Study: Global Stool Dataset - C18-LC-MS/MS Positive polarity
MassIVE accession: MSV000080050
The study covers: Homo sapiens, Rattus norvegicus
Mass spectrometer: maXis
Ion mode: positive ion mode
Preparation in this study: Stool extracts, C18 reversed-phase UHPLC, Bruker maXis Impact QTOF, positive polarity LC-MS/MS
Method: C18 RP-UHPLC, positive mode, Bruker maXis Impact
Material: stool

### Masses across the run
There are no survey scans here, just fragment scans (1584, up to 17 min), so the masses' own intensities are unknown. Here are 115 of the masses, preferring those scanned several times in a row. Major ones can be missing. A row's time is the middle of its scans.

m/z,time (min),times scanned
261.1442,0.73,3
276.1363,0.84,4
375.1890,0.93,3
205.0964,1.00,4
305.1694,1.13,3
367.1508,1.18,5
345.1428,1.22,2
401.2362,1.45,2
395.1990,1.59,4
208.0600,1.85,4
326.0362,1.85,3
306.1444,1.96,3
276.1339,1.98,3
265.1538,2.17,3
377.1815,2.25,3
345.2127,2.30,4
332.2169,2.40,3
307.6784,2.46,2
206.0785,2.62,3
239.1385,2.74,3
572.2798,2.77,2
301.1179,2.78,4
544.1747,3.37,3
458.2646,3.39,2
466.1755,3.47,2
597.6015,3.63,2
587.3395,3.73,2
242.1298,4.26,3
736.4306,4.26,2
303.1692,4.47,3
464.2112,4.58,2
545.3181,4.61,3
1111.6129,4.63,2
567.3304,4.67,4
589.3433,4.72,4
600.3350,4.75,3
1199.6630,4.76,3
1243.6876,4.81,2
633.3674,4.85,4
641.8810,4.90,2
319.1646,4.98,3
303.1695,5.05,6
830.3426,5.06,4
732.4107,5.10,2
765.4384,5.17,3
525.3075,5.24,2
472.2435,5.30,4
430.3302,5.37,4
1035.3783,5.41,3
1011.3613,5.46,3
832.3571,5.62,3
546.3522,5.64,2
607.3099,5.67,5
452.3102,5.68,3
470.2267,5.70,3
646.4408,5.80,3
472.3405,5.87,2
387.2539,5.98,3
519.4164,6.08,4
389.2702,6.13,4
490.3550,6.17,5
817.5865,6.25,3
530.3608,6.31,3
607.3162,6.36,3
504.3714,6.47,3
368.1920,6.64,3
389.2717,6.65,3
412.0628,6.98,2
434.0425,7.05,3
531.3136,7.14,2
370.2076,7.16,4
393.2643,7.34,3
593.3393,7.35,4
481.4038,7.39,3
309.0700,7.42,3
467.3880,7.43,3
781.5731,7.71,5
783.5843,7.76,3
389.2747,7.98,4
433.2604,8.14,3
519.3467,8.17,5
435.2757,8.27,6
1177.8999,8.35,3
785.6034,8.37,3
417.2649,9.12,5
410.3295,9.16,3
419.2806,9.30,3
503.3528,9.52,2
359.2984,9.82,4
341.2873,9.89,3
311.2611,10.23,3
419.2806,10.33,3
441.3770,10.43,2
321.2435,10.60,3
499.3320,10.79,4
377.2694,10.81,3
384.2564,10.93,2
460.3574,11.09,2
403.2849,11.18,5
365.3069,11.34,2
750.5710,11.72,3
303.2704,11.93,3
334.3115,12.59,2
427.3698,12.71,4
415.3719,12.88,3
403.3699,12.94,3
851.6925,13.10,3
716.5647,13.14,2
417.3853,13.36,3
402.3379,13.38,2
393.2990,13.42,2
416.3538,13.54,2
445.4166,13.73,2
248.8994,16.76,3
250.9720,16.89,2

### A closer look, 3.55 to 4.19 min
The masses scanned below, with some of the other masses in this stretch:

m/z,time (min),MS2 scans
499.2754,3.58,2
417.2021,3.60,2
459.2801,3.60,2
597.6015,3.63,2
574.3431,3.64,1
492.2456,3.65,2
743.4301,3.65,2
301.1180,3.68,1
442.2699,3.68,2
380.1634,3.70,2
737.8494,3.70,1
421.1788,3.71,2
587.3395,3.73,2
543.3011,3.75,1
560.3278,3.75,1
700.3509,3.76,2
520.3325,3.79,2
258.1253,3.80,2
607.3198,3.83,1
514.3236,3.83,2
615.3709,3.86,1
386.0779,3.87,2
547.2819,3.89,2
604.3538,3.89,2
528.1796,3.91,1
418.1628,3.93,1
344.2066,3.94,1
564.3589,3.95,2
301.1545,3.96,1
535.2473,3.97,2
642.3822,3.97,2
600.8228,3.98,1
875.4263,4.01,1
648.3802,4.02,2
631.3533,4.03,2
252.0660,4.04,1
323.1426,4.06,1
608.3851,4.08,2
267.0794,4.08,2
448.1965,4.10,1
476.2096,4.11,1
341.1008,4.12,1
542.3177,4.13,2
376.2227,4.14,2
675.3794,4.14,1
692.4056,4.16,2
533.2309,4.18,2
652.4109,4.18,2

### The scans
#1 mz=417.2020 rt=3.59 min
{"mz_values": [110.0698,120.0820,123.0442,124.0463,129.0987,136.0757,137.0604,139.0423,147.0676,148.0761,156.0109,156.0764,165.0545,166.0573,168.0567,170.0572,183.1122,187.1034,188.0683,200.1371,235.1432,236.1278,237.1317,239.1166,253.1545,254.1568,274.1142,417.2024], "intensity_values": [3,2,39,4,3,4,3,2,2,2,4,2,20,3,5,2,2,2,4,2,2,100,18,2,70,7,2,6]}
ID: Ion C22H29N2O6+, likely [M+H]+ of C22H28N2O6; structure open. Confidence 0.95.
Fragment ions:
417.2024 C22H29N2O6+ precursor
253.1545 C13H21N2O3+
236.1278 C13H18NO3+
165.0545 C9H9O3+
123.0442 C7H7O2+
Candidates for C22H28N2O6 [M+H]+, with the chance of each:
O=C(CCc1ccc(O)c(O)c1)NCCCCNC(=O)CCc1ccc(O)c(O)c1 (in silico), p=0.21
O=C(CCc1ccc(O)cc1O)NCCCCNC(=O)CCc1ccc(O)cc1O, p=0.04
something else, p=0.75

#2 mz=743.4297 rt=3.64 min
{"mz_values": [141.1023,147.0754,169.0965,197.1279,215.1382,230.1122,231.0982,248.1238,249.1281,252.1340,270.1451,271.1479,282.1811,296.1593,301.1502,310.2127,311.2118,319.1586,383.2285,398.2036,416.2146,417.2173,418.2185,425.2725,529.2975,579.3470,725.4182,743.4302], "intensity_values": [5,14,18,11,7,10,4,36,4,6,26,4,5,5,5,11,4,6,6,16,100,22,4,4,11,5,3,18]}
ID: Ion C33H59N8O11+, likely [M+H]+ of C33H58N8O11; structure open. Confidence 0.85. Class: Polypeptides.
Fragment ions:
743.4302 C33H59N8O11+ precursor
310.2127 C16H28N3O3+
282.1811 C14H24N3O3+
252.1340 C12H18N3O3+
141.1023 C7H13N2O+

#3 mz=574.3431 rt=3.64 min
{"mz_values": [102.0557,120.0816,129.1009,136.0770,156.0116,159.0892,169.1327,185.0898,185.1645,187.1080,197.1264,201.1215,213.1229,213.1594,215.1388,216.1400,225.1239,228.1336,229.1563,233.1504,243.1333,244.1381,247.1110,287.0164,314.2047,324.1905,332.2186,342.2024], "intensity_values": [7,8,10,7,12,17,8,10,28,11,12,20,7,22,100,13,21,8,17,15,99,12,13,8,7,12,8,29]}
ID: Ion C26H48N5O9+, likely [M+H]+ of C26H47N5O9; structure open. Confidence 0.94.
Fragment ions:
332.2186 C15H30N3O5+
314.2047 C10H28N5O6+
287.0164 C9H7N2O9+
233.1504 C10H21N2O4+
229.1563 C11H21N2O3+
228.1336 C10H18N3O3+
225.1239 C11H17N2O3+
215.1388 C10H19N2O3+
197.1264 C5H17N4O4+
187.1080 C8H15N2O3+
185.1645 C10H21N2O+
159.0892 C5H11N4O2+
136.0770 C8H10NO+
120.0816 C8H10N+
102.0557 C4H8NO2+

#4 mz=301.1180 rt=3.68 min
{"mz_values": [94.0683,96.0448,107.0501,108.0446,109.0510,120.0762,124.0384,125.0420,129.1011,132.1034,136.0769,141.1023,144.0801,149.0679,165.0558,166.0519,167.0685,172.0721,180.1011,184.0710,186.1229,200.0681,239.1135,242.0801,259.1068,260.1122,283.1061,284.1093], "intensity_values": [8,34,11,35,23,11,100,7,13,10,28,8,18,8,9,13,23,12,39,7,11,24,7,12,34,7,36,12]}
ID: Ion formula probably C16H17N2O4+. This scan alone may not settle the call. Confidence 0.59.
Fragment ions:
259.1068 C14H15N2O3+ (loss of C2H2O)
242.0801 C14H12NO3+ (loss of C2H5NO)
180.1011 C10H14NO2+
166.0519 C8H8NO3+
165.0558 C9H9O3+
144.0801 C10H10N+
136.0769 C8H10NO+
124.0384 C6H6NO2+
109.0510 C3H9O4+
108.0446 C6H6NO+
107.0501 C7H7O+
96.0448 C5H6NO+

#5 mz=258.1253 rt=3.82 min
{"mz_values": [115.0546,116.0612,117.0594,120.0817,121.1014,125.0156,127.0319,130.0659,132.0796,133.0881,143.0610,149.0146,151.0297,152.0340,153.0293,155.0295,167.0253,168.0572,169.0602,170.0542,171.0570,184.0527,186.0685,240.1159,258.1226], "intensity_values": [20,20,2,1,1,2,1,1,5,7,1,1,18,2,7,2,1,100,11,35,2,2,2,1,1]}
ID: Ion C13H21ClNO2+, likely [M+H]+ of C13H20ClNO2; structure open. Confidence 0.95. Class: Benzene and substituted derivatives.
Fragment ions:
168.0572 C9H11ClN+ (loss of C4H10O2)
115.0546 C9H7+
Candidates for C13H20ClNO2 [M+H]+, with the chance of each:
CC(NC(C)(C)CO)C(O)c1cccc(Cl)c1, p=0.39
something else, p=0.61

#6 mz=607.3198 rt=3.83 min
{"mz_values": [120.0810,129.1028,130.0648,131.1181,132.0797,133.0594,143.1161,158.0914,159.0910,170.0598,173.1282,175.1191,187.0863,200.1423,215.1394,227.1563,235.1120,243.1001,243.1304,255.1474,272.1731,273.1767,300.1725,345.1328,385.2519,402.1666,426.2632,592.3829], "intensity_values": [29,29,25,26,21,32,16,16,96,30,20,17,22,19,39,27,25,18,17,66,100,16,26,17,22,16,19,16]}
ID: No confident formula. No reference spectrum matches.

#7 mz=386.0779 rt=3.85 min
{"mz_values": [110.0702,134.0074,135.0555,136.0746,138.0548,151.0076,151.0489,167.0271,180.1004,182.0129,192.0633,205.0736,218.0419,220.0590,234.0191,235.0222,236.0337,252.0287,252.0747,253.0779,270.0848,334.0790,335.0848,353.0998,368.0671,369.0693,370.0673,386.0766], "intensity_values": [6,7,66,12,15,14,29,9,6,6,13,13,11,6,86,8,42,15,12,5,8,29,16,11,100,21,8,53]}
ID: Ion C16H15F3N3O3S+, likely [M+H]+ of C16H14F3N3O3S; structure open. Confidence 0.82. Class: Benzimidazoles.
Fragment ions:
386.0766 C16H15F3N3O3S+ precursor
368.0671 C16H13F3N3O2S+ (loss of H2O)
252.0747 C12H9F3N3+
151.0489 C5H6F3N2+
138.0548 C7H8NO2+
135.0555 C7H7N2O+
110.0702 C5H8N3+
Candidates for C16H14F3N3O3S [M+H]+, with the chance of each:
Cc1c(OCC(F)(F)F)ccnc1CS(=O)c1nc2ccc(O)cc2[nH]1, p=0.16
OCc1c(OCC(F)(F)F)ccnc1CSc1nc2c(O)cccc2[nH]1 (in silico), p=0.04
something else, p=0.80

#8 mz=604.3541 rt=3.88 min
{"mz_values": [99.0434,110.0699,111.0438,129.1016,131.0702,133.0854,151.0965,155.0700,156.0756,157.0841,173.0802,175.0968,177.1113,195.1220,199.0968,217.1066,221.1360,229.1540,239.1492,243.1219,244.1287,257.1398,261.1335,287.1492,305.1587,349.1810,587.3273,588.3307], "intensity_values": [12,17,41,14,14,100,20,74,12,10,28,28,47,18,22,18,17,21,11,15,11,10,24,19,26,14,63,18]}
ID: Ion C26H54NO14+, likely [M+NH4]+ of C26H50O14; structure open. Confidence 0.74.
Fragment ions:
587.3273 C26H51O14+ (loss of NH3)
305.1587 C14H25O7+
287.1492 C14H23O6+
261.1335 C12H21O6+
257.1398 C13H21O5+
243.1219 C12H19O5+
239.1492 C10H23O6+
217.1066 C10H17O5+
199.0968 C10H15O4+
195.1220 C8H19O5+
177.1113 C8H17O4+
175.0968 C8H15O4+
173.0802 C8H13O4+
155.0700 C8H11O3+
151.0965 C6H15O4+
133.0854 C6H13O3+
131.0702 C6H11O3+
111.0438 C6H7O2+
99.0434 C5H7O2+

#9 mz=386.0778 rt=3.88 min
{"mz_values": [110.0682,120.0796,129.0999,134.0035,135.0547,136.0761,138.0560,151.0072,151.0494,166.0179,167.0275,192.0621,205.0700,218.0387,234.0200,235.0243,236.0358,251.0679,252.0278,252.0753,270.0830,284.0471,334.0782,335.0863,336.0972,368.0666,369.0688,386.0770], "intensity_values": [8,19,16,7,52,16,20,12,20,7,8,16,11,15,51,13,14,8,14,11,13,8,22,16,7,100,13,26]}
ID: Ion C16H15F3N3O3S+, likely [M+H]+ of C16H14F3N3O3S; structure open. Confidence 0.91. Class: Benzimidazoles.
Fragment ions:
386.0770 C16H15F3N3O3S+ precursor
368.0666 C16H13F3N3O2S+ (loss of H2O)
336.0972 C16H13F3N3O2+ (loss of H2OS)
284.0471 C12H9F3N3S+
252.0753 C12H9F3N3+
135.0547 C7H7N2O+
Candidates for C16H14F3N3O3S [M+H]+, with the chance of each:
Cc1c(OCC(F)(F)F)ccnc1CS(=O)c1nc2ccc(O)cc2[nH]1, p=0.12
OCc1c(OCC(F)(F)F)ccnc1CSc1nc2c(O)cccc2[nH]1 (in silico), p=0.10
something else, p=0.78

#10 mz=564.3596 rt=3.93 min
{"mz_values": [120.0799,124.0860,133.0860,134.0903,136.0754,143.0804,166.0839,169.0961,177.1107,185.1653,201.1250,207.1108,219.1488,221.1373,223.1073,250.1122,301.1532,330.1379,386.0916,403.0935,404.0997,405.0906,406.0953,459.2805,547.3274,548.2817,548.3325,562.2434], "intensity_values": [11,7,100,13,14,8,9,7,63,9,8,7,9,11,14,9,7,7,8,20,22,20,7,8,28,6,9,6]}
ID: [M+NH4]+ of C24H50O13, probably dodecaethylene glycol, OCCOCCOCCOCCOCCOCCOCCOCCOCCOCCOCCOCCO.

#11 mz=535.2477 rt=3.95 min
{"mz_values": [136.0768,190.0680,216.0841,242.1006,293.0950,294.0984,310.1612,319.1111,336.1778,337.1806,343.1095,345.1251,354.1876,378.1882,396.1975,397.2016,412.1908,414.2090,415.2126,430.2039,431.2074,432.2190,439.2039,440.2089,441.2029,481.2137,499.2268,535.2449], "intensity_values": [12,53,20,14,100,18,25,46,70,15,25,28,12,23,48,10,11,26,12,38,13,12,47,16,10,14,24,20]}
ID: Precursor loses 2 H2O to 499.2268, 3 H2O to 481.2137. No confident formula. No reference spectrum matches.

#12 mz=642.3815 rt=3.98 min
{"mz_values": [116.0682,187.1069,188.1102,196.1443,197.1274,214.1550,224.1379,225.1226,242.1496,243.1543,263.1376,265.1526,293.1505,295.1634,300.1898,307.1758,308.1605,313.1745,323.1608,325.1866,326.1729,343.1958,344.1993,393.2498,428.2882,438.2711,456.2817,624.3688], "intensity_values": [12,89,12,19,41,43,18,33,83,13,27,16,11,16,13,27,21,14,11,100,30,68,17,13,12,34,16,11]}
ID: Ion C29H52N7O9+, likely [M+H]+ of C29H51N7O9; structure open. Confidence 0.93.
Fragment ions:
624.3688 C29H50N7O8+ (loss of H2O)
300.1898 C9H26N5O6+
295.1634 C10H23N4O6+
265.1526 C9H21N4O5+
214.1550 C10H20N3O2+
196.1443 C10H18N3O+

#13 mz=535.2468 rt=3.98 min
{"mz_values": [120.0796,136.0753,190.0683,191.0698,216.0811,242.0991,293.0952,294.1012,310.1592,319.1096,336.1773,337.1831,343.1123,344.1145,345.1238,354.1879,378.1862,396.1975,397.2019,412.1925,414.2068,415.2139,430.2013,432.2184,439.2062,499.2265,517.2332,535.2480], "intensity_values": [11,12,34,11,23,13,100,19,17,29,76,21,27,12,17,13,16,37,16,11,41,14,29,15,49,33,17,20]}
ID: Precursor loses H2O to 517.2332, 2 H2O to 499.2265. Tentative formulas, best first: C30H35N2O7+, score 0.32. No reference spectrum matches.

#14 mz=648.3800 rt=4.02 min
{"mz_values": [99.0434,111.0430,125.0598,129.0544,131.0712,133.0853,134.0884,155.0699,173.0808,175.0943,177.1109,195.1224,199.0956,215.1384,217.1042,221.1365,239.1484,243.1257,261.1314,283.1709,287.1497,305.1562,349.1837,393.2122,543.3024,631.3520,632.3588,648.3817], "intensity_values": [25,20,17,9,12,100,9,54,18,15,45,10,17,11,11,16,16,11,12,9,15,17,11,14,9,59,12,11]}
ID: Ion C28H58NO15+, likely [M+NH4]+ of C28H54O15; structure open. Confidence 0.91.
Fragment ions:
648.3817 C28H58NO15+ precursor
631.3520 C28H55O15+ (loss of NH3)
543.3024 C24H47O13+
305.1562 C21H21O2+
287.1497 C14H23O6+
283.1709 C19H23O2+
239.1484 C10H23O6+
199.0956 C10H15O4+
195.1224 C8H19O5+
173.0808 C8H13O4+
155.0699 C8H11O3+
133.0853 C6H13O3+
131.0712 C6H11O3+
129.0544 C6H9O3+
125.0598 C7H9O2+
99.0434 C5H7O2+
Candidates for C28H54O15 [M+NH4]+, with the chance of each:
OCCOCCOCCOCCOCCOCCOC1COC2C(OCCOCCOCCOCCOCCO)COC12 (in silico), p=0.08
O=C(O)CCCCC(=O)OCCOCCOCCOCCOCCOCCOCCOCCOCCOCCOCCO, p=0.05
something else, p=0.87

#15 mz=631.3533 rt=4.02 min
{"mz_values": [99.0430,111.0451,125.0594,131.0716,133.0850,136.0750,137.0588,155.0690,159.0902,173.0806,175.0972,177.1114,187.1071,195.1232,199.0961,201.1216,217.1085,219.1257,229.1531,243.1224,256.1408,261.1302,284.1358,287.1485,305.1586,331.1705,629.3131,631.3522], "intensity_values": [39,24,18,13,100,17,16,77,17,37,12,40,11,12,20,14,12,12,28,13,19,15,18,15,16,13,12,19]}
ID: Comes out with scan 14, and together they fit one molecule, C28H54O15, as [M+NH4]+ there and [M+H]+ here. The ion is then C28H55O15+.
Fragment ions:
631.3522 C28H55O15+ precursor
331.1705 C23H23O2+
305.1586 C14H25O7+
287.1485 C14H23O6+
261.1302 C19H17O+
243.1224 C12H19O5+
217.1085 C10H17O5+
199.0961 C10H15O4+
195.1232 C8H19O5+
177.1114 C8H17O4+
175.0972 C8H15O4+
173.0806 C8H13O4+
137.0588 C8H9O2+
133.0850 C6H13O3+
131.0716 C6H11O3+
125.0594 C7H9O2+
111.0451 C6H7O2+
99.0430 C5H7O2+

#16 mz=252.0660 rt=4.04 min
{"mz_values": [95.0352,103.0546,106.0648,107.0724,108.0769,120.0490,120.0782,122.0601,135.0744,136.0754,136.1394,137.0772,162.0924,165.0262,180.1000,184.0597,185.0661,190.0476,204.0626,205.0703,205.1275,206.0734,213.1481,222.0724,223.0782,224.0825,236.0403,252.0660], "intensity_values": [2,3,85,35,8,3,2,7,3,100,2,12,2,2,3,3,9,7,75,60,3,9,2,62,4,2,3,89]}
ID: Precursor loses CH4S to 204.0626. Tentative formulas, best first: C10H13F3NOS+, score 0.84; C8H15NO6P+, score 0.15. The first would be C10H12F3NOS as [M+H]+. Assuming C10H13F3NOS+: peaks explained: 204.0626 C9H9F3NO+, 190.0476 C8H7F3NO+, 136.0754 C8H10NO+, 122.0601 C7H8NO+, 106.0648 C7H8N+. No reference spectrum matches.

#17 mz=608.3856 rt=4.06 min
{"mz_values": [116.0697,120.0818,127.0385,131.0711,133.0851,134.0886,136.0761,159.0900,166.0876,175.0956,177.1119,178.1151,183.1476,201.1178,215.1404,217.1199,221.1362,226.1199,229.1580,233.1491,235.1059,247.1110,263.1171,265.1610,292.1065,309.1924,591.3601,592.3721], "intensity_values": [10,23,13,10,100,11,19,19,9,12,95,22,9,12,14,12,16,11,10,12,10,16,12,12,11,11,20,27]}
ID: Ion formula probably C26H58NO14+. Confidence 0.76. Class: Organooxygen compounds.
Fragment ions:
591.3601 C26H55O14+ (loss of NH3)
309.1924 C14H29O7+
292.1065 C11H18NO8+
265.1610 C19H21O+
247.1110 C18H15O+
229.1580 C16H21O+
177.1119 C8H17O4+
175.0956 C8H15O4+
166.0876 C9H12NO2+
133.0851 C6H13O3+
131.0711 C6H11O3+
127.0385 C6H7O3+

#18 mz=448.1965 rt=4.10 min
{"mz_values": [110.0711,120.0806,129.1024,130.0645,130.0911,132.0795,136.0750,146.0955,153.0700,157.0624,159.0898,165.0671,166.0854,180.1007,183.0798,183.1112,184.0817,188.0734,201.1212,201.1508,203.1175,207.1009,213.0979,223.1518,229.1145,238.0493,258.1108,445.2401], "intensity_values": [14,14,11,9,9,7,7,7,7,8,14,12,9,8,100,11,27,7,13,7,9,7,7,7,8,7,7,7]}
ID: Ion formula probably C23H30NO8+. This scan alone may not settle the call. Confidence 0.58.
Fragment ions:
238.0493 C14H8NO3+
213.0979 C7H17O7+
207.1009 C12H15O3+
201.1508 C11H21O3+
183.0798 C13H11O+
166.0854 C9H12NO2+
153.0700 C12H9+
136.0750 C8H10NO+
130.0645 C9H8N+
120.0806 C8H10N+

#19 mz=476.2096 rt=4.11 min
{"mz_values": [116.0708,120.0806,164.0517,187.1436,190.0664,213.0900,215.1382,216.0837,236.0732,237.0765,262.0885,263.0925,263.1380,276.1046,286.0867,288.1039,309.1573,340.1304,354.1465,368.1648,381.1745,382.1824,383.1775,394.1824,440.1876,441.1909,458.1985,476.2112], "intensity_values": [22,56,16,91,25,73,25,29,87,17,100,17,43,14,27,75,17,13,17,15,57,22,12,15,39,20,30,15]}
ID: Precursor loses H2O to 458.1985, 2 H2O to 440.1876. By mass alone: 116.0708 C5H10NO2+. Tentative formulas, best first: C20H34N3O8S+, score 0.16. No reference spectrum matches.

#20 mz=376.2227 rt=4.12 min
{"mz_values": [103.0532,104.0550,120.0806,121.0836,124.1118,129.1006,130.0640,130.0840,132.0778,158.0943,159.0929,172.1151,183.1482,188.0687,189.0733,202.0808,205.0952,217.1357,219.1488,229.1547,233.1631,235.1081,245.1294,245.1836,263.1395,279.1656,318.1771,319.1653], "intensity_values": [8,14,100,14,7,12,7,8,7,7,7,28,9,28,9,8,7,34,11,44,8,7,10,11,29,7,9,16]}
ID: Ion C20H30N3O4+, likely [M+H]+ of C20H29N3O4; structure open. This scan alone may not settle the call. Confidence 0.74.
Fragment ions:
319.1653 C17H23N2O4+ (loss of C3H7N)
263.1395 C14H19N2O3+
245.1294 C14H17N2O2+
235.1081 C12H15N2O3+
229.1547 C11H21N2O3+
219.1488 C13H19N2O+
217.1357 C13H17N2O+
188.0687 C6H10N3O4+
159.0929 C10H11N2+
132.0778 C4H10N3O2+
124.1118 C8H14N+
120.0806 C8H10N+
103.0532 C8H7+
Candidates for C20H29N3O4 [M+H]+, with the chance of each:
Phe-Pro-Ile, CCC(C)C(NC(=O)C1CCCN1C(=O)C(N)Cc1ccccc1)C(=O)O, p=0.16
CC(C)C(NC(=O)C1CCN(C(=O)C(N)Cc2ccccc2)CC1)C(=O)O, p=0.08
something else, p=0.76

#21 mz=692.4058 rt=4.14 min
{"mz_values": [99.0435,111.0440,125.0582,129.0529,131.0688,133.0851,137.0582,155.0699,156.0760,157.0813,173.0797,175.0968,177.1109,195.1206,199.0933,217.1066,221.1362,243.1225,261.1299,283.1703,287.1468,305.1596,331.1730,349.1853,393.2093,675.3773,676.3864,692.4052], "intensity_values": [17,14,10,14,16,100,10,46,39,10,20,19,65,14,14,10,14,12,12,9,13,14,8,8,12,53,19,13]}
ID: Ion formula probably C30H62NO16+. Confidence 0.52.
Fragment ions:
692.4052 C30H62NO16+ precursor
675.3773 C30H59O16+ (loss of NH3)
349.1853 C16H29O8+
331.1730 C23H23O2+
305.1596 C14H25O7+
287.1468 C21H19O+
283.1703 C19H23O2+
261.1299 C19H17O+
243.1225 C12H19O5+
217.1066 C10H17O5+
175.0968 C8H15O4+
155.0699 C8H11O3+
133.0851 C6H13O3+
111.0440 C6H7O2+
99.0435 C5H7O2+

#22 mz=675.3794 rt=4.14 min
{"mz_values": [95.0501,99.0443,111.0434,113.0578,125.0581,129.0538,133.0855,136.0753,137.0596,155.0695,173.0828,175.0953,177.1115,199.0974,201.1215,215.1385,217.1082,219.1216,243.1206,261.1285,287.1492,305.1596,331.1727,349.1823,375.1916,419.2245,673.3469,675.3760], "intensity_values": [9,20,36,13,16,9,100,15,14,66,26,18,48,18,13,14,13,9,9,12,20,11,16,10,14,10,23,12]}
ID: Ion C30H59O16+, likely [M+H]+ of C30H58O16; structure open. Confidence 0.83.
Fragment ions:
675.3760 C30H59O16+ precursor
349.1823 C23H25O3+
331.1727 C23H23O2+
305.1596 C14H25O7+
287.1492 C14H23O6+
261.1285 C19H17O+
219.1216 C10H19O5+
217.1082 C10H17O5+
199.0974 C10H15O4+
177.1115 C8H17O4+
173.0828 C8H13O4+
155.0695 C8H11O3+
137.0596 C8H9O2+
133.0855 C6H13O3+
129.0538 C6H9O3+
111.0434 C6H7O2+
99.0443 C5H7O2+
95.0501 C6H7O+
Candidates for C30H58O16 [M+H]+, with the chance of each:
O=C(CCCCC(=O)OCCOCCOCCOCCOCCOCCO)OCCOCCOCCOCCOCCOCCO (in silico), p=0.06
O=C(O)CCCCC(=O)OCCOCCOCCOCCOCCOCCOCCOCCOCCOCCOCCOCCO, p=0.03
OCCOCCOCCOCCOCCOCCOC1COC2C(OCCOCCOCCOCCOCCOCCO)COC12 (in silico), p=0.03
something else, p=0.88

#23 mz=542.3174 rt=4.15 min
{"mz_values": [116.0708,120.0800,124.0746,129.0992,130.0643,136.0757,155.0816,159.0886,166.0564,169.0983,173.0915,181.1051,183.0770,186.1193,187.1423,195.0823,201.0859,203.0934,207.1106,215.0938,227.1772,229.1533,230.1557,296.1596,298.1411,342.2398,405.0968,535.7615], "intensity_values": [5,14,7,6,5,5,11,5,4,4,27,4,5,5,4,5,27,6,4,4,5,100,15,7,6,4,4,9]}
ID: Ion C25H44N5O8+, likely [M+H]+ of C25H43N5O8; structure open. Confidence 0.91. Class: Polypeptides. This scan alone may not settle the call.
Fragment ions:
342.2398 C17H32N3O4+
298.1411 C13H20N3O5+
227.1772 C12H23N2O2+
207.1106 C6H15N4O4+
195.0823 C14H11O+
183.0770 C8H11N2O3+
169.0983 C8H13N2O2+
159.0886 C5H11N4O2+
155.0816 C7H11N2O2+
136.0757 C8H10NO+
130.0643 C9H8N+
120.0800 C8H10N+
116.0708 C5H10NO2+

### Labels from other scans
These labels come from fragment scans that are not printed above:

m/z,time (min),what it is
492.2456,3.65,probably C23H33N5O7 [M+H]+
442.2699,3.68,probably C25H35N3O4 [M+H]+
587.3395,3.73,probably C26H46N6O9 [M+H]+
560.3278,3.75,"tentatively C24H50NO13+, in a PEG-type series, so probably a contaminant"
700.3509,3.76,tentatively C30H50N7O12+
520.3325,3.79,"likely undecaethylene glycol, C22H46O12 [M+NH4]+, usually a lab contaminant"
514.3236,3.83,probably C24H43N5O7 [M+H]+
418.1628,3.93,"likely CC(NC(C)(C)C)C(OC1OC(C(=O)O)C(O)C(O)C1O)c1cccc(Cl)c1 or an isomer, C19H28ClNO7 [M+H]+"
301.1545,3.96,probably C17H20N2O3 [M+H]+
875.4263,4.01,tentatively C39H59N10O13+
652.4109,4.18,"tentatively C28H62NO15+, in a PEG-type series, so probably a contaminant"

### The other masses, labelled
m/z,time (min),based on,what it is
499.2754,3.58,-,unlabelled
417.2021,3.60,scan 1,probably C22H28N2O6 [M+H]+
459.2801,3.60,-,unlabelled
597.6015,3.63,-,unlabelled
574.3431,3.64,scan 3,probably C26H47N5O9 [M+H]+
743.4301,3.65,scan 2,probably C33H58N8O11 [M+H]+
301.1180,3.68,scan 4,tentatively C16H17N2O4+
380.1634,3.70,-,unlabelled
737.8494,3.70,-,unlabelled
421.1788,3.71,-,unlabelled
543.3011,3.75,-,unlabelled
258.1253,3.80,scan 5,probably C13H20ClNO2 [M+H]+
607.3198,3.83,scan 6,unlabelled
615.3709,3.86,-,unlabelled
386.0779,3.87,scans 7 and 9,probably C16H14F3N3O3S [M+H]+
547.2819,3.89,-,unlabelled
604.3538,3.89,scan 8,"probably C26H50O14 [M+NH4]+, in a PEG-type series, so probably a contaminant"
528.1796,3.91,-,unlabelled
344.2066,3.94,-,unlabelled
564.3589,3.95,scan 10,"likely dodecaethylene glycol, C24H50O13 [M+NH4]+, usually a lab contaminant"
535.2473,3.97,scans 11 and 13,unlabelled
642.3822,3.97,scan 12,probably C29H51N7O9 [M+H]+
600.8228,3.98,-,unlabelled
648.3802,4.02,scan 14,"probably C28H54O15 [M+NH4]+, in a PEG-type series, so probably a contaminant"
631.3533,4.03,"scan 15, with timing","probably [M+H]+ of the molecule that gives 648.3802 (C28H54O15), in a PEG-type series, so probably a contaminant"
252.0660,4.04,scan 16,unlabelled
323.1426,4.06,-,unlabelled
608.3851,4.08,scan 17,"tentatively C26H58NO14+, in a PEG-type series, so probably a contaminant"
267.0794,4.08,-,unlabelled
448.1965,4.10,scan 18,tentatively C23H30NO8+
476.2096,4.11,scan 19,unlabelled
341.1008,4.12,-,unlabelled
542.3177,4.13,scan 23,probably C25H43N5O8 [M+H]+
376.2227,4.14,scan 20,probably C20H29N3O4 [M+H]+
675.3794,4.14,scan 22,probably C30H58O16 [M+H]+
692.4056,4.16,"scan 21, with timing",probably [M+NH4]+ of the molecule that gives 675.3794 (C30H58O16)
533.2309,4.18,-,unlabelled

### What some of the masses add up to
- At 4.02 min, 2 masses probably come from one molecule, C28H54O15, in a PEG-type series, so probably a contaminant: 648.3802 [M+NH4]+ and 631.3533 [M+H]+.
- At 4.14 min, 2 masses probably come from one molecule, C30H58O16: 675.3794 [M+H]+ and 692.4056 [M+NH4]+.